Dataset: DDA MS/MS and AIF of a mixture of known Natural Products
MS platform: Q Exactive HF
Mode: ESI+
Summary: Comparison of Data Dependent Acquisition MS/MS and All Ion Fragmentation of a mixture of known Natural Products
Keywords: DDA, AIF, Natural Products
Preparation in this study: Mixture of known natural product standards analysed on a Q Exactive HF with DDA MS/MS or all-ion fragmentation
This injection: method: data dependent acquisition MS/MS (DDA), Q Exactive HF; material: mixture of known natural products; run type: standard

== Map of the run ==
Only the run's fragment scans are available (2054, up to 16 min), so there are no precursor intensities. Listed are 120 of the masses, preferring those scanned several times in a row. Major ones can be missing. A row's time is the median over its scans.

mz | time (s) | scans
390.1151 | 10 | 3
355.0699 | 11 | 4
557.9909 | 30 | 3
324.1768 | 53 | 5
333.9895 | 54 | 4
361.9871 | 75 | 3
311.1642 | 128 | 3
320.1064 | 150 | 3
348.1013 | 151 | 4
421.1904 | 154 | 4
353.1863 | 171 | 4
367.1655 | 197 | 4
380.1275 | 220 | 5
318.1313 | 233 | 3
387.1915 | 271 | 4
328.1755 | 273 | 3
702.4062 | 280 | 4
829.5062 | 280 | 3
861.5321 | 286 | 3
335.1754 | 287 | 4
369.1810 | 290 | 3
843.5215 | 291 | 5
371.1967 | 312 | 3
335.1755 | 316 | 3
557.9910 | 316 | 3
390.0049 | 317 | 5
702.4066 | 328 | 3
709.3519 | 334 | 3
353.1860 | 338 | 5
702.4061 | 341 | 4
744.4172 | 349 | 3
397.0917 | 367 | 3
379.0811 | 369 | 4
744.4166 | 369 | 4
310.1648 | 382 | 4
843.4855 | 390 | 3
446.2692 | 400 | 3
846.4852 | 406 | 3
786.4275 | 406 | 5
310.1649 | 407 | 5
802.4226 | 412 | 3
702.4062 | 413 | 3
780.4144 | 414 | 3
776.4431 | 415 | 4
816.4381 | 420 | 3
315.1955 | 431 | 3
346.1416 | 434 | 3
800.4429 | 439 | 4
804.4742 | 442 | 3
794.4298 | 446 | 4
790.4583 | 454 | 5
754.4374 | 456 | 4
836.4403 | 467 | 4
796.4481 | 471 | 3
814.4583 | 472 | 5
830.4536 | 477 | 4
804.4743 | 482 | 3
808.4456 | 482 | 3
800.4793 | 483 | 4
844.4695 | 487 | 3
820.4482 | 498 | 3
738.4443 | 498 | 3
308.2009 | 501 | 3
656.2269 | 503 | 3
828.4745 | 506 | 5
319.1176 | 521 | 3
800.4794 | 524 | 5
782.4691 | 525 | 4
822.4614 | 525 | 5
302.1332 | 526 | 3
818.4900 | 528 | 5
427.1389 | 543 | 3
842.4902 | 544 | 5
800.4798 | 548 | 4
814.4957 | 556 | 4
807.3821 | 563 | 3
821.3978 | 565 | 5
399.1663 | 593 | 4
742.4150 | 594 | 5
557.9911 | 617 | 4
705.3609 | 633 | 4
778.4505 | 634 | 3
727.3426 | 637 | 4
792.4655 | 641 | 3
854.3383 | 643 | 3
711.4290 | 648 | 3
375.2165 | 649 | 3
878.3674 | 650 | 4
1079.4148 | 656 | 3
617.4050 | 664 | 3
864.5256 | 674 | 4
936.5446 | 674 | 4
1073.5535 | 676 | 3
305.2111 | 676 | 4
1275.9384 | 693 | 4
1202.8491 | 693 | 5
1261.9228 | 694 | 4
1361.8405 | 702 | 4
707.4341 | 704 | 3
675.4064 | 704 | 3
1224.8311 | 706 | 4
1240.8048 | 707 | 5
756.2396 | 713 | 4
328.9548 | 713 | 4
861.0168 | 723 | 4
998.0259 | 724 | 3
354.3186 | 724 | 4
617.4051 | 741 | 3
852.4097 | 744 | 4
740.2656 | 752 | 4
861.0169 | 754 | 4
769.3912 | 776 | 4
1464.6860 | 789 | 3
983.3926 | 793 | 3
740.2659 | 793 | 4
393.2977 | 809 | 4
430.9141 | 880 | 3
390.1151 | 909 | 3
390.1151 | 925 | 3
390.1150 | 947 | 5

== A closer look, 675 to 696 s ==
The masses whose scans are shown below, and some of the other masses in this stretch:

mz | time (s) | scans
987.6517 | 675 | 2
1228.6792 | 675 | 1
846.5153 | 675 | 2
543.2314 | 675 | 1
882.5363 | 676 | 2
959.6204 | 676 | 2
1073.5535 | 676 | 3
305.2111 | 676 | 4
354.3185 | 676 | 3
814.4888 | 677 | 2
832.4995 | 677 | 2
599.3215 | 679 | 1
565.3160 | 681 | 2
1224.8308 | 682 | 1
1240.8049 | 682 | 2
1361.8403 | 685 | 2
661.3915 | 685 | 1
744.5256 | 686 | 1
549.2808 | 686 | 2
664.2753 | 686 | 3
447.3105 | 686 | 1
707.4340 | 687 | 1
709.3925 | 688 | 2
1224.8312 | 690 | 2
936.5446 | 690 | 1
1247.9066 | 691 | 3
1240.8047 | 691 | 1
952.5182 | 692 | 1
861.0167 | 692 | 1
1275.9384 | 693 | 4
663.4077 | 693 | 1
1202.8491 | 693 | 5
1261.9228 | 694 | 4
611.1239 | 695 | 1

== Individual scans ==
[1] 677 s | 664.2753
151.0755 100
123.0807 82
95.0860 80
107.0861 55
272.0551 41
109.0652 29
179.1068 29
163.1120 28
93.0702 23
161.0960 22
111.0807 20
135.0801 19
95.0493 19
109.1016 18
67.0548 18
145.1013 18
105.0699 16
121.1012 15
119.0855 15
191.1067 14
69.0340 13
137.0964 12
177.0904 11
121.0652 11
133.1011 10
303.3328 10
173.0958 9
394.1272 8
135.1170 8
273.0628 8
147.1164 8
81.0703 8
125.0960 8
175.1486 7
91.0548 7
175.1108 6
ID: The ion is C36H42NO11+. Confidence 0.93.
Peak assignments: 272.0551 = C14H10NO5+ | 191.1067 = C12H15O2+ | 179.1068 = C11H15O2+ | 177.0904 = C11H13O2+ | 175.1486 = C13H19+ | 173.0958 = C12H13O+ | 163.1120 = C11H15O+ | 161.0960 = C11H13O+ | 151.0755 = C9H11O2+ | 147.1164 = C11H15+ | 145.1013 = C11H13+ | 137.0964 = C9H13O+ | 135.1170 = C10H15+ | 135.0801 = C9H11O+ | 133.1011 = C10H13+ | 125.0960 = C8H13O+ | 123.0807 = C8H11O+ | 121.1012 = C9H13+ | 121.0652 = C8H9O+ | 119.0855 = C9H11+ | 111.0807 = C7H11O+ | 109.1016 = C8H13+ | 109.0652 = C7H9O+ | 107.0861 = C8H11+ | 105.0699 = C8H9+ | 95.0860 = C7H11+ | 95.0493 = C6H7O+ | 93.0702 = C7H9+ | 91.0548 = C7H7+ | 81.0703 = C6H9+ | 69.0340 = C4H5O+ | 67.0548 = C5H7+

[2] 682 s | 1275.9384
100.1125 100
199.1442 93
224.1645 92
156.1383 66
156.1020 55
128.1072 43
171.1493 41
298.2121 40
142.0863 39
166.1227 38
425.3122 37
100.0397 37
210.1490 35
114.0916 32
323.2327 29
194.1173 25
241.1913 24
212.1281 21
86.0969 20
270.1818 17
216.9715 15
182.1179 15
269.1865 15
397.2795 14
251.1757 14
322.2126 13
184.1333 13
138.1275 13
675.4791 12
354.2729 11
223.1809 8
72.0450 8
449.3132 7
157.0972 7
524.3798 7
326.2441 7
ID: The ion is C66H123N12O12+. Confidence 0.91.
Peak assignments: 354.2729 = C15H32N9O+ | 326.2441 = C17H32N3O3+ | 323.2327 = C18H31N2O3+ | 322.2126 = C17H28N3O3+ | 298.2121 = C15H28N3O3+ | 270.1818 = C13H24N3O3+ | 269.1865 = C14H25N2O3+ | 251.1757 = C14H23N2O2+ | 241.1913 = C13H25N2O2+ | 224.1645 = C13H22NO2+ | 223.1809 = C13H23N2O+ | 212.1281 = C11H18NO3+ | 210.1490 = C12H20NO2+ | 199.1442 = C10H19N2O2+ | 194.1173 = C11H16NO2+ | 184.1333 = C10H18NO2+ | 182.1179 = C10H16NO2+ | 171.1493 = C9H19N2O+ | 166.1227 = C10H16NO+ | 157.0972 = C7H13N2O2+ | 156.1383 = C9H18NO+ | 156.1020 = C8H14NO2+ | 142.0863 = C7H12NO2+ | 138.1275 = C9H16N+ | 128.1072 = C7H14NO+ | 114.0916 = C6H12NO+ | 100.1125 = C6H14N+ | 100.0397 = C4H6NO2+ | 86.0969 = C5H12N+ | 72.0450 = C3H6NO+

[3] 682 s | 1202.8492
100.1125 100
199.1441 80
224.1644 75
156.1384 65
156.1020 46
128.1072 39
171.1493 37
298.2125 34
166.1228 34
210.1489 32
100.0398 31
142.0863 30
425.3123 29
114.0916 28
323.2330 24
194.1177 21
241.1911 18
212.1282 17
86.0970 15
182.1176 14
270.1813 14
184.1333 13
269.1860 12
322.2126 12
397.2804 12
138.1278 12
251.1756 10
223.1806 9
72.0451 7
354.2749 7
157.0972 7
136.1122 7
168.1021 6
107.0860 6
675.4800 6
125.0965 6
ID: C62H112N11O12+; most likely C62H111N11O12 as [M+H]+. No structure assigned. Confidence 1.00. Likely class: Peptidomimetics.
Peak assignments: 354.2749 = C19H36N3O3+ | 323.2330 = C18H31N2O3+ | 322.2126 = C17H28N3O3+ | 298.2125 = C15H28N3O3+ | 270.1813 = C13H24N3O3+ | 269.1860 = C14H25N2O3+ | 251.1756 = C14H23N2O2+ | 241.1911 = C13H25N2O2+ | 224.1644 = C13H22NO2+ | 223.1806 = C13H23N2O+ | 212.1282 = C11H18NO3+ | 210.1489 = C12H20NO2+ | 199.1441 = C10H19N2O2+ | 194.1177 = C11H16NO2+ | 184.1333 = C10H18NO2+ | 182.1176 = C10H16NO2+ | 171.1493 = C9H19N2O+ | 168.1021 = C9H14NO2+ | 166.1228 = C10H16NO+ | 157.0972 = C7H13N2O2+ | 156.1384 = C9H18NO+ | 156.1020 = C8H14NO2+ | 142.0863 = C7H12NO2+ | 138.1278 = C9H16N+ | 136.1122 = C9H14N+ | 128.1072 = C7H14NO+ | 125.0965 = C8H13O+ | 114.0916 = C6H12NO+ | 107.0860 = C8H11+ | 100.1125 = C6H14N+ | 100.0398 = C4H6NO2+ | 86.0970 = C5H12N+ | 72.0451 = C3H6NO+

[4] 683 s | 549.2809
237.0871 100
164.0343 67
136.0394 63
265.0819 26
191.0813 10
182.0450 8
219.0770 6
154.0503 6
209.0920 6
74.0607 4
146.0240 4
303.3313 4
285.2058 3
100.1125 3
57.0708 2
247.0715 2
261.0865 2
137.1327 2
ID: Neutral formula C28H40N2O9 ([M+H]+); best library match Antimycin A, SMILES CCCCCCC1C(=O)OC(C)C(NC(=O)c2cccc(NC=O)c2O)C(=O)OC(C)C1OC(=O)CC(C)C. No standard was run, so an isomer is possible. (Organic acids and derivatives / Carboxylic acids and derivatives).
Peak assignments: 265.0819 = C12H13N2O5+ | 247.0715 = C12H11N2O4+ | 237.0871 = C11H13N2O4+ | 219.0770 = C11H11N2O3+ | 209.0920 = C10H13N2O3+ | 191.0813 = C10H11N2O2+ | 182.0450 = C8H8NO4+ | 164.0343 = C8H6NO3+ (*C(=O)c1cccc(NC=O)c1O) | 154.0503 = C7H8NO3+ | 137.1327 = C10H17+ | 136.0394 = C7H6NO2+ (*c1cccc(NC=O)c1O) | 74.0607 = C3H8NO+

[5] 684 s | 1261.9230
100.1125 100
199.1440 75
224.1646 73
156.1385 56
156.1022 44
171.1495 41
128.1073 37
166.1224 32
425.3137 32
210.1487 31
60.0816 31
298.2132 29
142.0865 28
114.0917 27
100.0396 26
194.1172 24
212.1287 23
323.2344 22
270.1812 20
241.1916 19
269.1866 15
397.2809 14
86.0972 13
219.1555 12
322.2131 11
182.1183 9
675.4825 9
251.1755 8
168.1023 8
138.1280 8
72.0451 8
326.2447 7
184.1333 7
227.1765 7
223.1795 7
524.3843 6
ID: The ion is C65H121N12O12+. Confidence 0.98. Likely class: Peptidomimetics.
Peak assignments: 326.2447 = C17H32N3O3+ | 322.2131 = C17H28N3O3+ | 298.2132 = C15H28N3O3+ | 270.1812 = C13H24N3O3+ | 269.1866 = C14H25N2O3+ | 251.1755 = C14H23N2O2+ | 241.1916 = C13H25N2O2+ | 227.1765 = C12H23N2O2+ | 224.1646 = C13H22NO2+ | 212.1287 = C11H18NO3+ | 210.1487 = C12H20NO2+ | 199.1440 = C10H19N2O2+ | 194.1172 = C11H16NO2+ | 184.1333 = C10H18NO2+ | 182.1183 = C10H16NO2+ | 171.1495 = C9H19N2O+ | 168.1023 = C9H14NO2+ | 166.1224 = C10H16NO+ | 156.1385 = C9H18NO+ | 156.1022 = C8H14NO2+ | 142.0865 = C7H12NO2+ | 138.1280 = C9H16N+ | 128.1073 = C7H14NO+ | 114.0917 = C6H12NO+ | 100.1125 = C6H14N+ | 100.0396 = C4H6NO2+ | 86.0972 = C5H12N+ | 72.0451 = C3H6NO+ | 60.0816 = C3H10N+

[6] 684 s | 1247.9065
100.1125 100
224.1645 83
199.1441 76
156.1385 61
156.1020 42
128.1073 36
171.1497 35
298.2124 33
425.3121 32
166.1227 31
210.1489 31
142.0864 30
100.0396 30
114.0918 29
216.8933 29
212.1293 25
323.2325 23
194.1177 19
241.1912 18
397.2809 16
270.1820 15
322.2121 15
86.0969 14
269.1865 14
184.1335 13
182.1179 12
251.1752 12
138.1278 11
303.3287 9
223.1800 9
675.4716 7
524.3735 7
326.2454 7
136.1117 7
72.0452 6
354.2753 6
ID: C64H119N12O12+; most likely C64H115N11O12 as [M+NH4]+. No structure assigned. Confidence 0.97. Likely class: Peptidomimetics.
Chance of each structure for C64H115N11O12 [M+NH4]+: CC=CCC(C)C(O)C1C(=O)NC(CC)C(=O)N(C)CC(=O)N(C)C(CC(C)C)C(=O)NC(C(C)C)C(=O)N(C)C(CC(C)C)C(=O)NC(C(C)C)C(=O)NC(C)C(=O)N(C)C(CC(C)C)C(=O)N(C)C(CC(C)C)C(=O)N(C)C(C(C)C)C(=O)N1C (19%) | CC=CCC(C)C(O)C1C(=O)NC(CCC)C(=O)N(C)CC(=O)N(C)C(CC(C)C)C(=O)NC(CC(C)C)C(=O)N(C)C(CC(C)C)C(=O)NC(C)C(=O)NC(C)C(=O)N(C)C(CC(C)C)C(=O)N(C)C(CC(C)C)C(=O)N(C)C(C(C)C)C(=O)N1C (3%) | none of these (78%)
Peak assignments: 354.2753 = C19H36N3O3+ | 323.2325 = C18H31N2O3+ | 322.2121 = C17H28N3O3+ | 298.2124 = C15H28N3O3+ | 270.1820 = C13H24N3O3+ | 269.1865 = C14H25N2O3+ | 251.1752 = C14H23N2O2+ | 241.1912 = C13H25N2O2+ | 224.1645 = C13H22NO2+ | 223.1800 = C13H23N2O+ | 212.1293 = C11H18NO3+ | 210.1489 = C12H20NO2+ | 199.1441 = C10H19N2O2+ | 194.1177 = C11H16NO2+ | 184.1335 = C10H18NO2+ | 182.1179 = C10H16NO2+ | 171.1497 = C9H19N2O+ | 166.1227 = C10H16NO+ | 156.1385 = C9H18NO+ | 156.1020 = C8H14NO2+ | 142.0864 = C7H12NO2+ | 138.1278 = C9H16N+ | 136.1117 = C9H14N+ | 128.1073 = C7H14NO+ | 114.0918 = C6H12NO+ | 100.1125 = C6H14N+ | 100.0396 = C4H6NO2+ | 86.0969 = C5H12N+ | 72.0452 = C3H6NO+

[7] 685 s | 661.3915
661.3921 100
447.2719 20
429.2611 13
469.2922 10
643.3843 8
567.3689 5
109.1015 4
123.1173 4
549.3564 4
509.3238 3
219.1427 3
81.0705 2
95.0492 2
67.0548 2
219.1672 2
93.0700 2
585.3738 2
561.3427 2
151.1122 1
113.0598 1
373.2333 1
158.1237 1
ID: Ion formula probably C35H58NaO10+. Another ion of the same compound would help confirm this. Confidence 0.73.
Peak assignments: 661.3921 = C35H58NaO10+ precursor | 643.3843 = C35H56NaO9+ | 567.3689 = C35H51O6+ | 561.3427 = C32H49O8+ | 509.3238 = C30H46NaO5+ | 469.2922 = C27H42NaO5+ | 447.2719 = C24H40NaO6+ | 429.2611 = C24H38NaO5+ | 151.1122 = C10H15O+ | 123.1173 = C9H15+ | 113.0598 = C6H9O2+ | 109.1015 = C8H13+ | 95.0492 = C6H7O+ | 93.0700 = C7H9+ | 81.0705 = C6H9+ | 67.0548 = C5H7+

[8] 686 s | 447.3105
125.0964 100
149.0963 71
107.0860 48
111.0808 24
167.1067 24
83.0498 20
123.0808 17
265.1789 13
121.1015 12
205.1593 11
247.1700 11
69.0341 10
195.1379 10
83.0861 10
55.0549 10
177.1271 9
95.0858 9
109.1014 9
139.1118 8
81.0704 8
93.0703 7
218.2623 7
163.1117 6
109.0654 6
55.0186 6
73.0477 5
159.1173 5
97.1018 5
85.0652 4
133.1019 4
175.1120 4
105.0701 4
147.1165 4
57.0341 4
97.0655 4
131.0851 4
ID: Ion formula probably C27H43O5+. Confidence 0.74.
Peak assignments: 247.1700 = C16H23O2+ | 205.1593 = C14H21O+ | 195.1379 = C12H19O2+ | 177.1271 = C12H17O+ | 167.1067 = C10H15O2+ | 163.1117 = C11H15O+ | 159.1173 = C12H15+ | 149.0963 = C10H13O+ | 139.1118 = C9H15O+ | 133.1019 = C10H13+ | 125.0964 = C8H13O+ | 123.0808 = C8H11O+ | 121.1015 = C9H13+ | 111.0808 = C7H11O+ | 109.1014 = C8H13+ | 109.0654 = C7H9O+ | 107.0860 = C8H11+ | 97.1018 = C7H13+ | 95.0858 = C7H11+ | 93.0703 = C7H9+ | 85.0652 = C5H9O+ | 83.0861 = C6H11+ | 83.0498 = C5H7O+ | 81.0704 = C6H9+ | 69.0341 = C4H5O+ | 55.0549 = C4H7+ | 55.0186 = C3H3O+

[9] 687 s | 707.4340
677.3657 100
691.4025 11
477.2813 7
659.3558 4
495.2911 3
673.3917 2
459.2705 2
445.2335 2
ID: The ion is C37H64NaO11+. This scan alone may not settle the call. Some main peaks are unassigned, so the spectrum may be mixed.

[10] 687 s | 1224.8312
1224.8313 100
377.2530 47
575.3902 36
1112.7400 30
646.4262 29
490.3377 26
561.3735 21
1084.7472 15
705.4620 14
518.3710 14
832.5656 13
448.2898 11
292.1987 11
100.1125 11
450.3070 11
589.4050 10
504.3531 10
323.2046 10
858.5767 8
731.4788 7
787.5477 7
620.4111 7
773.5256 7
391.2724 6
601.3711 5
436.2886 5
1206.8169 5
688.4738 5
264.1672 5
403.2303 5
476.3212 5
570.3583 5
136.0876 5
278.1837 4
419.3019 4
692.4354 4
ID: Appears at about the same time as scan 3, and the two masses fit one molecule, C62H111N11O12, as [M+H]+ there and [M+Na]+ here. The ion is then C62H111N11NaO12+.
Peak assignments: 1224.8313 = C62H111N11NaO12+ precursor | 1112.7400 = C55H99N11NaO11+ | 1084.7472 = C54H99N11NaO10+ | 436.2886 = C17H38N7O6+ | 391.2724 = C24H36N2NaO+ | 264.1672 = C9H22N5O4+ | 136.0876 = C7H10N3+ | 100.1125 = C6H14N+

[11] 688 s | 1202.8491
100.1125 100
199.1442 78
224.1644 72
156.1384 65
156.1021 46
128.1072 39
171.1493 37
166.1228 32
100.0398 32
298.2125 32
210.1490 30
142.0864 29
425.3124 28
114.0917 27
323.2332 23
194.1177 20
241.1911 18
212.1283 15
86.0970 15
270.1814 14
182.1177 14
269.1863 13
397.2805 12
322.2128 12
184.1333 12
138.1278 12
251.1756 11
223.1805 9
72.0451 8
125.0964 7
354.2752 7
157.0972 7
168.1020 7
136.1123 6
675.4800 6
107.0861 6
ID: C62H112N11O12+; most likely C62H111N11O12 as [M+H]+. No structure assigned. Confidence 1.00. Likely class: Peptidomimetics.
Peak assignments: 354.2752 = C19H36N3O3+ | 323.2332 = C18H31N2O3+ | 322.2128 = C17H28N3O3+ | 298.2125 = C15H28N3O3+ | 270.1814 = C13H24N3O3+ | 269.1863 = C14H25N2O3+ | 251.1756 = C14H23N2O2+ | 241.1911 = C13H25N2O2+ | 224.1644 = C13H22NO2+ | 223.1805 = C13H23N2O+ | 212.1283 = C11H18NO3+ | 210.1490 = C12H20NO2+ | 199.1442 = C10H19N2O2+ | 194.1177 = C11H16NO2+ | 184.1333 = C10H18NO2+ | 182.1177 = C10H16NO2+ | 171.1493 = C9H19N2O+ | 168.1020 = C9H14NO2+ | 166.1228 = C10H16NO+ | 157.0972 = C7H13N2O2+ | 156.1384 = C9H18NO+ | 156.1021 = C8H14NO2+ | 142.0864 = C7H12NO2+ | 138.1278 = C9H16N+ | 136.1123 = C9H14N+ | 128.1072 = C7H14NO+ | 125.0964 = C8H13O+ | 114.0917 = C6H12NO+ | 107.0861 = C8H11+ | 100.1125 = C6H14N+ | 100.0398 = C4H6NO2+ | 86.0970 = C5H12N+ | 72.0451 = C3H6NO+

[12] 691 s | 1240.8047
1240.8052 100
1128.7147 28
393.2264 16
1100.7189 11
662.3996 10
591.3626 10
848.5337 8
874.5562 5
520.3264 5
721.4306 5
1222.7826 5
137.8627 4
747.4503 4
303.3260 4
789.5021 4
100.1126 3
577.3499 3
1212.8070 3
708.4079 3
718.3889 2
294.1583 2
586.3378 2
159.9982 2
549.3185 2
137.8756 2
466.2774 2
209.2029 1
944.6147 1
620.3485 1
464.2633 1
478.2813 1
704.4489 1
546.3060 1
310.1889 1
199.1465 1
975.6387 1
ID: Comes out with scan 3, and the two masses fit one molecule, C62H111N11O12, as [M+H]+ there and [M+K]+ here. So this ion is probably C62H111KN11O12+.
Peak assignments: 1240.8052 = C62H111KN11O12+ precursor | 1128.7147 = C55H99KN11O11+ | 1100.7189 = C54H99KN11O10+ | 294.1583 = C13H25KN3O2+ | 159.9982 = C3H2N3O5+ | 100.1126 = C6H14N+

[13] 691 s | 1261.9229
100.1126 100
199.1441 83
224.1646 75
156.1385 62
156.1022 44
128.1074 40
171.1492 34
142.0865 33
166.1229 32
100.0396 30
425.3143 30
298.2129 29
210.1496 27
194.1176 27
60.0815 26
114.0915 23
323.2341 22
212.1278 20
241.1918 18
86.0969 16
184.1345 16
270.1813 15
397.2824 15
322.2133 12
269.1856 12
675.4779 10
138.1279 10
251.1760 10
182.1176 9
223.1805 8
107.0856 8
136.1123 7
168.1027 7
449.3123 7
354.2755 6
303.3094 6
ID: The ion is C65H121N12O12+. Confidence 0.98.
Peak assignments: 425.3143 = C23H37N8+ | 354.2755 = C19H36N3O3+ | 323.2341 = C18H31N2O3+ | 322.2133 = C17H28N3O3+ | 298.2129 = C15H28N3O3+ | 270.1813 = C13H24N3O3+ | 269.1856 = C14H25N2O3+ | 251.1760 = C14H23N2O2+ | 241.1918 = C13H25N2O2+ | 224.1646 = C13H22NO2+ | 223.1805 = C13H23N2O+ | 212.1278 = C11H18NO3+ | 210.1496 = C12H20NO2+ | 199.1441 = C10H19N2O2+ | 194.1176 = C11H16NO2+ | 182.1176 = C10H16NO2+ | 171.1492 = C9H19N2O+ | 168.1027 = C9H14NO2+ | 166.1229 = C10H16NO+ | 156.1385 = C9H18NO+ | 156.1022 = C8H14NO2+ | 142.0865 = C7H12NO2+ | 138.1279 = C9H16N+ | 136.1123 = C9H14N+ | 128.1074 = C7H14NO+ | 114.0915 = C6H12NO+ | 107.0856 = C8H11+ | 100.1126 = C6H14N+ | 100.0396 = C4H6NO2+ | 86.0969 = C5H12N+ | 60.0815 = C3H10N+

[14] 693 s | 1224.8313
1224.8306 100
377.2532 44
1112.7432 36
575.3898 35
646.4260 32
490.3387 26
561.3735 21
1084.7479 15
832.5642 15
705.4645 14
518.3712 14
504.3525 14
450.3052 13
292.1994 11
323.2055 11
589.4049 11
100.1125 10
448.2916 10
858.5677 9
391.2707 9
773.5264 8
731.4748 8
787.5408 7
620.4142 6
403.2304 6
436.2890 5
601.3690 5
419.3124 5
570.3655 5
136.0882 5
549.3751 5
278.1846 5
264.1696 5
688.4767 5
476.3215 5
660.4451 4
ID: Comes out with scan 3, and the two masses fit one molecule, C62H111N11O12, as [M+H]+ there and [M+Na]+ here. So this ion is probably C62H111N11NaO12+.
Peak assignments: 1224.8306 = C62H111N11NaO12+ precursor | 136.0882 = C9H12O+• | 100.1125 = C6H14N+

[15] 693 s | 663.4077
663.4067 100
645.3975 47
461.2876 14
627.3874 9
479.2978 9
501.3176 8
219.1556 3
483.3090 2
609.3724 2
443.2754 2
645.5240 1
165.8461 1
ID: C35H60NaO10+; most likely C35H60O10 as [M+Na]+. No structure assigned. Confidence 0.79.
Chance of each structure for C35H60O10 [M+Na]+: CCC1(C2OC(C3OC(O)(CO)C(C)CC3C)CC2C)CCC(C2(C)CCC3(CC(O)C(C)C(C(C)CC(C)C(=O)O)O3)O2)O1 (in silico) (7%) | CCC1(C2OC(C3OC(O)(CO)C(C)CC3C)CC2C)CCC(C2(C)CCC3(CC(O)C(C)C(C(C)CC=C(C)OO)O3)O2)O1 (3%) | none of these (90%)
Peak assignments: 663.4067 = C35H60NaO10+ precursor | 645.3975 = C35H58NaO9+ | 483.3090 = C28H44NaO5+ | 479.2978 = C25H44NaO7+ | 461.2876 = C25H42NaO6+

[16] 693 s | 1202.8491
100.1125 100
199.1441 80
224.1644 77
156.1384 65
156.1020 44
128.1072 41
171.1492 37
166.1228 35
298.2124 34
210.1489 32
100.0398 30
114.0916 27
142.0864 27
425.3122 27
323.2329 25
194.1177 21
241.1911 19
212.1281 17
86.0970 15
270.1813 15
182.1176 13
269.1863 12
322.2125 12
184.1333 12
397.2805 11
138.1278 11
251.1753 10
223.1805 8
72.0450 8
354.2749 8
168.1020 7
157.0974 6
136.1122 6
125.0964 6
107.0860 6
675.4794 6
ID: C62H112N11O12+; most likely C62H111N11O12 as [M+H]+. No structure assigned. Confidence 1.00. Likely class: Peptidomimetics.
Peak assignments: 354.2749 = C19H36N3O3+ | 323.2329 = C18H31N2O3+ | 322.2125 = C17H28N3O3+ | 298.2124 = C15H28N3O3+ | 270.1813 = C13H24N3O3+ | 269.1863 = C14H25N2O3+ | 251.1753 = C14H23N2O2+ | 241.1911 = C13H25N2O2+ | 224.1644 = C13H22NO2+ | 223.1805 = C13H23N2O+ | 212.1281 = C11H18NO3+ | 210.1489 = C12H20NO2+ | 199.1441 = C10H19N2O2+ | 194.1177 = C11H16NO2+ | 184.1333 = C10H18NO2+ | 182.1176 = C10H16NO2+ | 171.1492 = C9H19N2O+ | 168.1020 = C9H14NO2+ | 166.1228 = C10H16NO+ | 157.0974 = C7H13N2O2+ | 156.1384 = C9H18NO+ | 156.1020 = C8H14NO2+ | 142.0864 = C7H12NO2+ | 138.1278 = C9H16N+ | 136.1122 = C9H14N+ | 128.1072 = C7H14NO+ | 125.0964 = C8H13O+ | 114.0916 = C6H12NO+ | 107.0860 = C8H11+ | 100.1125 = C6H14N+ | 100.0398 = C4H6NO2+ | 86.0970 = C5H12N+ | 72.0450 = C3H6NO+

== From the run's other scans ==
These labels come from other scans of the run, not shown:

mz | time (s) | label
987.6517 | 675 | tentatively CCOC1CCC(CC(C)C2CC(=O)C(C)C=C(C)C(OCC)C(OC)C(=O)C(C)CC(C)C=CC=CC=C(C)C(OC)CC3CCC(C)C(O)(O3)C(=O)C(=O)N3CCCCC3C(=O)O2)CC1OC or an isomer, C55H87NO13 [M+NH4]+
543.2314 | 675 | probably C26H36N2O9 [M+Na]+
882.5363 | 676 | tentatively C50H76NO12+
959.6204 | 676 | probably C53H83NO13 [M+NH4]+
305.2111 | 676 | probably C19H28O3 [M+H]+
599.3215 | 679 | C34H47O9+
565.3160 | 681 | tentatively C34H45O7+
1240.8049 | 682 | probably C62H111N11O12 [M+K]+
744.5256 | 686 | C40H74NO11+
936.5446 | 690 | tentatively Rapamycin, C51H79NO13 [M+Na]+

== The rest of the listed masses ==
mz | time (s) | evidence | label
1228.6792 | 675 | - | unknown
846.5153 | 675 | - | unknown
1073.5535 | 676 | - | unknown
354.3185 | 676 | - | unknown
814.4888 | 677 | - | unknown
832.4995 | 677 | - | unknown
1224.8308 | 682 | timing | probably [M+Na]+ of the molecule that gives 1240.8049 (C62H111N11O12)
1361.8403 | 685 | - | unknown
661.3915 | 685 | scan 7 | tentatively C35H58NaO10+
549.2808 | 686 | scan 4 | putatively Antimycin A, C28H40N2O9 [M+H]+
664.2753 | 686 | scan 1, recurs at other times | C36H42NO11+ (perhaps background, or a peak's tail)
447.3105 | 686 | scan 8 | tentatively C27H43O5+
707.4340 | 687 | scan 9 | probably C37H64NaO11+ (the spectrum may be mixed)
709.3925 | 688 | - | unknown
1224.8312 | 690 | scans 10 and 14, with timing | probably [M+Na]+ of the molecule that gives 1202.8491 (C62H111N11O12)
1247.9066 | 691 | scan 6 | probably C64H115N11O12 [M+NH4]+
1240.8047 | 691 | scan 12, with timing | probably [M+K]+ of the molecule that gives 1202.8491 (C62H111N11O12)
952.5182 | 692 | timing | probably [M+K]+ of the molecule that gives 936.5446 (tentatively Rapamycin)
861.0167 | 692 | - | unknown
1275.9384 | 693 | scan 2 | C66H123N12O12+
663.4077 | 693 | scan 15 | probably C35H60O10 [M+Na]+
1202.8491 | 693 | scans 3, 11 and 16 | probably C62H111N11O12 [M+H]+
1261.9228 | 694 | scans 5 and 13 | C65H121N12O12+
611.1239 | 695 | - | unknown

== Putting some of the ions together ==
- At 682 s, 2 masses probably come from one molecule, C62H111N11O12: 1240.8049 [M+K]+ and 1224.8308 [M+Na]+.
- At 690 s, 2 masses probably come from one molecule, tentatively Rapamycin (C51H79NO13): 936.5446 [M+Na]+ and 952.5182 [M+K]+.
- At 693 s, 3 masses probably come from one molecule, C62H111N11O12: 1202.8491 [M+H]+, 1224.8312 [M+Na]+ and 1240.8047 [M+K]+.